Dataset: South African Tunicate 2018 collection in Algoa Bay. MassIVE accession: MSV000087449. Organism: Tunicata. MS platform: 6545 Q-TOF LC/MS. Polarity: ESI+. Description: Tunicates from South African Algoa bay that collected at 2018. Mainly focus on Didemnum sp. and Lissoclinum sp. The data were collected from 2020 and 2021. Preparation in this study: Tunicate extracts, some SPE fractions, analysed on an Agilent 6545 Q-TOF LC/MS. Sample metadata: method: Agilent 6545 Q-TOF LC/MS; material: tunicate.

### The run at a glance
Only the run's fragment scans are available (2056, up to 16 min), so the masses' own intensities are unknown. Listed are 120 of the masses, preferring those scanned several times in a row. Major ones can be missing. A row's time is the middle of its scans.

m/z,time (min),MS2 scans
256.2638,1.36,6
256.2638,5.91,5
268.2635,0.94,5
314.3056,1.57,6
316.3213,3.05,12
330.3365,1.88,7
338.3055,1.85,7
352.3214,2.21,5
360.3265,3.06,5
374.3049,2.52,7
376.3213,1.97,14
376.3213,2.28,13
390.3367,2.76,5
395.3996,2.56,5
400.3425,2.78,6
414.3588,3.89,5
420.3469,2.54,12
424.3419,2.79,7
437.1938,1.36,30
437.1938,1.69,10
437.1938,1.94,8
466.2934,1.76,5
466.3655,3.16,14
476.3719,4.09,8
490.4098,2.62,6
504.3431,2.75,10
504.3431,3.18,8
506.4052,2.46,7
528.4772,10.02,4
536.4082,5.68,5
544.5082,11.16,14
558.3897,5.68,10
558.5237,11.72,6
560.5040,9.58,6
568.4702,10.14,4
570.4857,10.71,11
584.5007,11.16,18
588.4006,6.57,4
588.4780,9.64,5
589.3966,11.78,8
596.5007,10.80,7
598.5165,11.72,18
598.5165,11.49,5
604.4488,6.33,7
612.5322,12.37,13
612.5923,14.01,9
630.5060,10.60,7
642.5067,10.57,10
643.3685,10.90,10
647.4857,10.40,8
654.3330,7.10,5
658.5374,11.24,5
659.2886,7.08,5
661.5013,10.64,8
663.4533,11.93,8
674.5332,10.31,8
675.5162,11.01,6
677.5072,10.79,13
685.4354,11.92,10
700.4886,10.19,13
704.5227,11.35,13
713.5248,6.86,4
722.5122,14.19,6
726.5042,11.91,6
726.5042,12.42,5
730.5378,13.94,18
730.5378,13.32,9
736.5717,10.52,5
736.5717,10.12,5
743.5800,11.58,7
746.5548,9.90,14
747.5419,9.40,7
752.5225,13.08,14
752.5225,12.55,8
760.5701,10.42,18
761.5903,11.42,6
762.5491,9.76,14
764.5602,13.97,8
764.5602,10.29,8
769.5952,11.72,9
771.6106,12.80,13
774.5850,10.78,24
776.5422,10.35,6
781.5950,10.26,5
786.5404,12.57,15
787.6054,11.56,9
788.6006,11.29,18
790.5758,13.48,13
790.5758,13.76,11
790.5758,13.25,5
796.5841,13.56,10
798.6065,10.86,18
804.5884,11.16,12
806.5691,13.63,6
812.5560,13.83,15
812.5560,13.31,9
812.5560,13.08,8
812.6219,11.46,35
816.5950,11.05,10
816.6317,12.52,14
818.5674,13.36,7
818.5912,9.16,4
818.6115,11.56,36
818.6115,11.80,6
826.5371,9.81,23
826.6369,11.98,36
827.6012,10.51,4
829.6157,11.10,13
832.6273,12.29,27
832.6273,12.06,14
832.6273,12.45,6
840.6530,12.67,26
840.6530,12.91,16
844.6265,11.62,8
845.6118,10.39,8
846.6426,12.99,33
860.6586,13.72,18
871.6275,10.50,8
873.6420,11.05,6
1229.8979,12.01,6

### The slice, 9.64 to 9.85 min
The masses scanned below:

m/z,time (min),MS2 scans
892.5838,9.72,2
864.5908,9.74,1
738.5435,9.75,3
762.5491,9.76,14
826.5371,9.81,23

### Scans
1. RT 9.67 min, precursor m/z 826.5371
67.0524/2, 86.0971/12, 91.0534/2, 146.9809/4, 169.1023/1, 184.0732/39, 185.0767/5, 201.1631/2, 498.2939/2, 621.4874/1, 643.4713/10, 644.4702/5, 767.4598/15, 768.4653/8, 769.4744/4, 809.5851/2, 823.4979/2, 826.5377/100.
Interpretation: Best ion formula, uncertain: C46H78NNaO8P+. Likely class: Glycerophospholipids. This scan alone may not settle the call.
Fragment ions: 826.5377 C46H78NNaO8P+ precursor; 769.4744 C43H71NaO8P+ (loss of C3H7N); 768.4653 C43H70NaO8P+•; 767.4598 C43H69NaO8P+ (loss of C3H9N); 643.4713 C43H63O4+; 201.1631 C15H21+; 146.9809 C2H5NaO4P+; 91.0534 C7H7+; 86.0971 C5H12N+

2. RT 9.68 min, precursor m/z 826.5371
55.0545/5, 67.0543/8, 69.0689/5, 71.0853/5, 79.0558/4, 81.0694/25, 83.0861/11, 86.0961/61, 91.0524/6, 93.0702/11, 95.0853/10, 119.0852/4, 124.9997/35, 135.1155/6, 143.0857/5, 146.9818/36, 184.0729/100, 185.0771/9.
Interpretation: Best ion formula, uncertain: C46H78NNaO8P+. Likely class: Glycerophospholipids.
Fragment ions: 146.9818 C2H5NaO4P+; 143.0857 C11H11+; 135.1155 C10H15+; 119.0852 C9H11+; 95.0853 C7H11+; 93.0702 C7H9+; 86.0961 C5H12N+; 83.0861 C6H11+; 81.0694 C6H9+; 71.0853 C5H11+; 69.0689 C5H9+; 67.0543 C5H7+; 55.0545 C4H7+

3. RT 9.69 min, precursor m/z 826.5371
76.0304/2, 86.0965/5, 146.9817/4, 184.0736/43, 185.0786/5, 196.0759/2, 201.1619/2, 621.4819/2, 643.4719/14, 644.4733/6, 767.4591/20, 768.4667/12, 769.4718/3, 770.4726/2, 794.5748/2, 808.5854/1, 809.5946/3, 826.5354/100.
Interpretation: Best ion formula, uncertain: C46H78NNaO8P+. Likely class: Glycerophospholipids. This scan alone may not settle the call.
Fragment ions: 826.5354 C46H78NNaO8P+ precursor; 770.4726 C42H70NNaO8P+ (loss of C4H8); 768.4667 C43H70NaO8P+•; 767.4591 C43H69NaO8P+ (loss of C3H9N); 643.4719 C43H63O4+; 196.0759 C13H10NO+; 146.9817 C2H5NaO4P+; 86.0965 C5H12N+

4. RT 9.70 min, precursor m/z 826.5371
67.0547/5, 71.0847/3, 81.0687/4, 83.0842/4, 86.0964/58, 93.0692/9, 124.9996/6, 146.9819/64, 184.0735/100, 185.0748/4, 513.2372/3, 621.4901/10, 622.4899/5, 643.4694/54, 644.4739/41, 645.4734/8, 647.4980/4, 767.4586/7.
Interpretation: Best ion formula, uncertain: C46H78NNaO8P+. Likely class: Glycerophospholipids. This scan alone may not settle the call.
Fragment ions: 767.4586 C43H69NaO8P+ (loss of C3H9N); 644.4739 C37H68NNaO4P+; 622.4899 C35H70NNaO4P+; 146.9819 C2H5NaO4P+; 93.0692 C7H9+; 86.0964 C5H12N+; 67.0547 C5H7+

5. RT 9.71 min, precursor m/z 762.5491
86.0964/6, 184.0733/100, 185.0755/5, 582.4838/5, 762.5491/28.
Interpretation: Tentatively the lipid PC O-36:7 (C44H76NO7P, [M+H]+).
Fragment ions: 762.5491 C44H77NO7P+ precursor; 86.0964 C5H12N+

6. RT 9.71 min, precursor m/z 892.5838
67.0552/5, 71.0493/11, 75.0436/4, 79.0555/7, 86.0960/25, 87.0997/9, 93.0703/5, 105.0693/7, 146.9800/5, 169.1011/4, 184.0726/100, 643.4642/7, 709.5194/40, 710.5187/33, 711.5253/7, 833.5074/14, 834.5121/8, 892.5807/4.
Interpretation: Best ion formula, uncertain: C51H84NNaO8P+. Another ion of the same compound would help confirm this.
Fragment ions: 892.5807 C51H84NNaO8P+ precursor; 833.5074 C48H75NaO8P+ (loss of C3H9N); 709.5194 C48H69O4+; 169.1011 C13H13+; 105.0693 C8H9+; 93.0703 C7H9+; 86.0960 C5H12N+; 75.0436 C3H7O2+; 71.0493 C4H7O+

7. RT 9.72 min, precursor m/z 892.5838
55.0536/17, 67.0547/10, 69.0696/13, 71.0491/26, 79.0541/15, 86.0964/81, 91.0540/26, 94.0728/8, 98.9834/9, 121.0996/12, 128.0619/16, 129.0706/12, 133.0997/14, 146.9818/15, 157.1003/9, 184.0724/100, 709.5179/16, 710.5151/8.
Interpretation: Best ion formula, uncertain: C51H84NNaO8P+. Another ion of the same compound would help confirm this.
Fragment ions: 157.1003 C12H13+; 146.9818 C2H5NaO4P+; 133.0997 C10H13+; 91.0540 C7H7+; 86.0964 C5H12N+; 79.0541 C6H7+; 71.0491 C4H7O+; 69.0696 C5H9+; 67.0547 C5H7+; 55.0536 C4H7+

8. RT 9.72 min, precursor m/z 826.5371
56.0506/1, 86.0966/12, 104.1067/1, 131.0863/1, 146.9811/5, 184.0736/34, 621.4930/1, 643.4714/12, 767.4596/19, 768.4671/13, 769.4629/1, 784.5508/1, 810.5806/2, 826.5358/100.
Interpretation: Best ion formula, uncertain: C46H78NNaO8P+.
Fragment ions: 826.5358 C46H78NNaO8P+ precursor; 768.4671 C43H70NaO8P+•; 767.4596 C43H69NaO8P+ (loss of C3H9N); 643.4714 C43H63O4+; 146.9811 C2H5NaO4P+; 86.0966 C5H12N+

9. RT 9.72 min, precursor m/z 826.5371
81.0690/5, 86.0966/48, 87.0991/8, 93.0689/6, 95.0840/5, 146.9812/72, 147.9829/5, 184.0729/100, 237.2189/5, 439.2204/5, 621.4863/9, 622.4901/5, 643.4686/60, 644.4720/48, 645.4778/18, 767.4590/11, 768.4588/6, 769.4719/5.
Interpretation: Best ion formula, uncertain: C46H78NNaO8P+. Likely class: Glycerophospholipids.
Fragment ions: 769.4719 C43H71NaO8P+ (loss of C3H7N); 768.4588 C42H68NNaO8P+ (loss of C4H10); 767.4590 C43H69NaO8P+ (loss of C3H9N); 622.4901 C35H70NNaO4P+; 237.2189 C14H30NaO+; 146.9812 C2H5NaO4P+; 93.0689 C7H9+; 86.0966 C5H12N+; 81.0690 C6H9+

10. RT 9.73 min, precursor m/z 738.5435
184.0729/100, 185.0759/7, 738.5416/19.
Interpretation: Level 3: PC O-34:5 | C42H76NO7P | [M+H]+.

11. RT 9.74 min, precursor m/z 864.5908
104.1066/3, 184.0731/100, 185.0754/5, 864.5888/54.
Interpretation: Tentatively the lipid LPC 44:12 (C52H82NO7P, [M+H]+).

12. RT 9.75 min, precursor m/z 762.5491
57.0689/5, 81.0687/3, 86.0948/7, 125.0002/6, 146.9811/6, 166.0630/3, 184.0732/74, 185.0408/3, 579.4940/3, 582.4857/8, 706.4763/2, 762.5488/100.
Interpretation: Losses from the precursor: C6H12O6 to 582.4857. By mass alone: 57.0689 C4H9+. Formula: undetermined. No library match.

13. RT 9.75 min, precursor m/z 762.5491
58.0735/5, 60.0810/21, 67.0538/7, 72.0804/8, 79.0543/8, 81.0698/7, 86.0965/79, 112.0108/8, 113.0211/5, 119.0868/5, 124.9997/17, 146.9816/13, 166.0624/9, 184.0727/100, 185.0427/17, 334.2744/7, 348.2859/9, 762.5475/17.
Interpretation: By mass alone: 86.0965 C5H12N+, 81.0698 C6H9+, 79.0543 C6H7+, 72.0804 C4H10N+, 67.0538 C5H7+, 60.0810 C3H10N+. Formula: undetermined. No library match.

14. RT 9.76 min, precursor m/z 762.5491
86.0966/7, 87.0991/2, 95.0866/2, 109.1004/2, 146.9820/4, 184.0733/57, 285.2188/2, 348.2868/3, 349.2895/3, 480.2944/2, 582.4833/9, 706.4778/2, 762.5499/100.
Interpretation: Losses from the precursor: C6H12O6 to 582.4833. By mass alone: 86.0966 C5H12N+. Formula: undetermined. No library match.

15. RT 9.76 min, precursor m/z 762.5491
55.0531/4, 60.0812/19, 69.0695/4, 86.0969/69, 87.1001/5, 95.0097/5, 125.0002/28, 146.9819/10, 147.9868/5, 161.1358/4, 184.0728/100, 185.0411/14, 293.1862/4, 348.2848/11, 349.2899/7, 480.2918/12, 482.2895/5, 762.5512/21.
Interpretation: By mass alone: 86.0969 C5H12N+, 60.0812 C3H10N+. Formula: undetermined. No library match.

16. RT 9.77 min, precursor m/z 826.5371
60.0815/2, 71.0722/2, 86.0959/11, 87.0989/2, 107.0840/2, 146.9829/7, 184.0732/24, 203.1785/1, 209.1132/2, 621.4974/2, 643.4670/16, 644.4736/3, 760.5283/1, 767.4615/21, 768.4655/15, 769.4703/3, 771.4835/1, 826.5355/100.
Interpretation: Best ion formula, uncertain: C46H78NNaO8P+. Likely class: Glycerophospholipids. This scan alone may not settle the call.
Fragment ions: 826.5355 C46H78NNaO8P+ precursor; 768.4655 C43H70NaO8P+•; 767.4615 C43H69NaO8P+ (loss of C3H9N); 760.5283 C44H75NO7P+ (loss of C2H3NaO); 644.4736 C37H68NNaO4P+; 209.1132 C10H18NaO3+; 203.1785 C15H23+; 146.9829 C4H4O4P+; 86.0959 C5H12N+; 60.0815 C3H10N+

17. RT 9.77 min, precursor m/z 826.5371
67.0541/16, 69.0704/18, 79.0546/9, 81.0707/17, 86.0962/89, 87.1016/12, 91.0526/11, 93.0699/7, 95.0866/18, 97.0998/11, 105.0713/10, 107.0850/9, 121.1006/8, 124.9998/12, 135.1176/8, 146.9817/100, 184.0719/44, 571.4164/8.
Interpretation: C46H78NNaO8P+; most likely C46H78NO8P as [M+Na]+. No structure assigned. Likely class: Glycerophospholipids. This scan alone may not settle the call.
Fragment ions: 146.9817 C2H5NaO4P+; 121.1006 C9H13+; 107.0850 C8H11+; 93.0699 C7H9+; 86.0962 C5H12N+; 79.0546 C6H7+; 69.0704 C5H9+; 67.0541 C5H7+

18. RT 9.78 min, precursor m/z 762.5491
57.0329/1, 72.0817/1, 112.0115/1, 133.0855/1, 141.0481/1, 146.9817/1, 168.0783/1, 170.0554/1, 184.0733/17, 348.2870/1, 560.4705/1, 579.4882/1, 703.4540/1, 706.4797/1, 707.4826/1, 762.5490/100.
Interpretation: By mass alone: 133.0855 C6H13O3+, 57.0329 C3H5O+. Formula: undetermined. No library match.

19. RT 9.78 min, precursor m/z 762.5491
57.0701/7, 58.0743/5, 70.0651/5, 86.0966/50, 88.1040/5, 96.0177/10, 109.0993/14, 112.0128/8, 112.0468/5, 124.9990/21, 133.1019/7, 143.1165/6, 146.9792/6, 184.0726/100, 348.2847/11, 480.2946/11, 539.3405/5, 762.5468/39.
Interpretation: By mass alone: 86.0966 C5H12N+, 70.0651 C4H8N+, 57.0701 C4H9+. Formula: undetermined. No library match.

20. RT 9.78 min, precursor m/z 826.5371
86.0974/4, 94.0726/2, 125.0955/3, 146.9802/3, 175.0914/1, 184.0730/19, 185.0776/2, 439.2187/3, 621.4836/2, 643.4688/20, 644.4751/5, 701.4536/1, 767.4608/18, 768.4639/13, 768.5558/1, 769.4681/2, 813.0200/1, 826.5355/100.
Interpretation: The ion is C46H78NNaO8P+. Likely class: Glycerophospholipids.
Fragment ions: 826.5355 C46H78NNaO8P+ precursor; 768.4639 C43H70NaO8P+•; 767.4608 C43H69NaO8P+ (loss of C3H9N); 701.4536 C41H66O7P+; 125.0955 C8H13O+

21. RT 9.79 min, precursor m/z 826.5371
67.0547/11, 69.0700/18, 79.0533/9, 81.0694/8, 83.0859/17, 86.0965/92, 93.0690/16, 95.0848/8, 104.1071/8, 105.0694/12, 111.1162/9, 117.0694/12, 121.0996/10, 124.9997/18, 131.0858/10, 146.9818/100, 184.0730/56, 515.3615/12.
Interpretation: C46H78NNaO8P+; most likely C46H78NO8P as [M+Na]+. No structure assigned. Likely class: Glycerophospholipids. This scan alone may not settle the call.
Fragment ions: 146.9818 C2H5NaO4P+; 131.0858 C10H11+; 117.0694 C9H9+; 111.1162 C8H15+; 105.0694 C8H9+; 104.1071 C5H14NO+; 95.0848 C7H11+; 93.0690 C7H9+; 86.0965 C5H12N+; 83.0859 C6H11+; 81.0694 C6H9+; 79.0533 C6H7+; 69.0700 C5H9+; 67.0547 C5H7+

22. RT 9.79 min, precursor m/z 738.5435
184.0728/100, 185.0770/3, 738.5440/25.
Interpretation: ether phosphatidylcholine; PC O-34:5; C42H76NO7P; [M+H]+.

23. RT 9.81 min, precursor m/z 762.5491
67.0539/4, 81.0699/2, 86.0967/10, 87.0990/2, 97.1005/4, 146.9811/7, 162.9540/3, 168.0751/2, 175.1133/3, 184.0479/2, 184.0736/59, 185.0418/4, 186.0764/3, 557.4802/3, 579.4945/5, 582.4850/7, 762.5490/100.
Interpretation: Losses from the precursor: C6H12O6 to 582.4850. By mass alone: 97.1005 C7H13+, 86.0967 C5H12N+, 67.0539 C5H7+. Formula: undetermined. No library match.

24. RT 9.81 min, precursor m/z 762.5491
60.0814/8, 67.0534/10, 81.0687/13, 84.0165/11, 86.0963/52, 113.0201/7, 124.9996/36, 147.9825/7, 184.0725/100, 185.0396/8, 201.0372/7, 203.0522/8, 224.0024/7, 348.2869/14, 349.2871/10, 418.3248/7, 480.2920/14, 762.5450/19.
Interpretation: By mass alone: 86.0963 C5H12N+, 81.0687 C6H9+, 67.0534 C5H7+, 60.0814 C3H10N+. Formula: undetermined. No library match.

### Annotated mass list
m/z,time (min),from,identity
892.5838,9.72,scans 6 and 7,tentatively C51H84NNaO8P+
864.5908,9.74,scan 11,"tentatively LPC 44:12, C52H82NO7P [M+H]+"
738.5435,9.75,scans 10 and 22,"PC O-34:5, C42H76NO7P [M+H]+"
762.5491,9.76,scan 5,"tentatively PC O-36:7, C44H76NO7P [M+H]+"
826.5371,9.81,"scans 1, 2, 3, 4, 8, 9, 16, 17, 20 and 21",probably C46H78NO8P [M+Na]+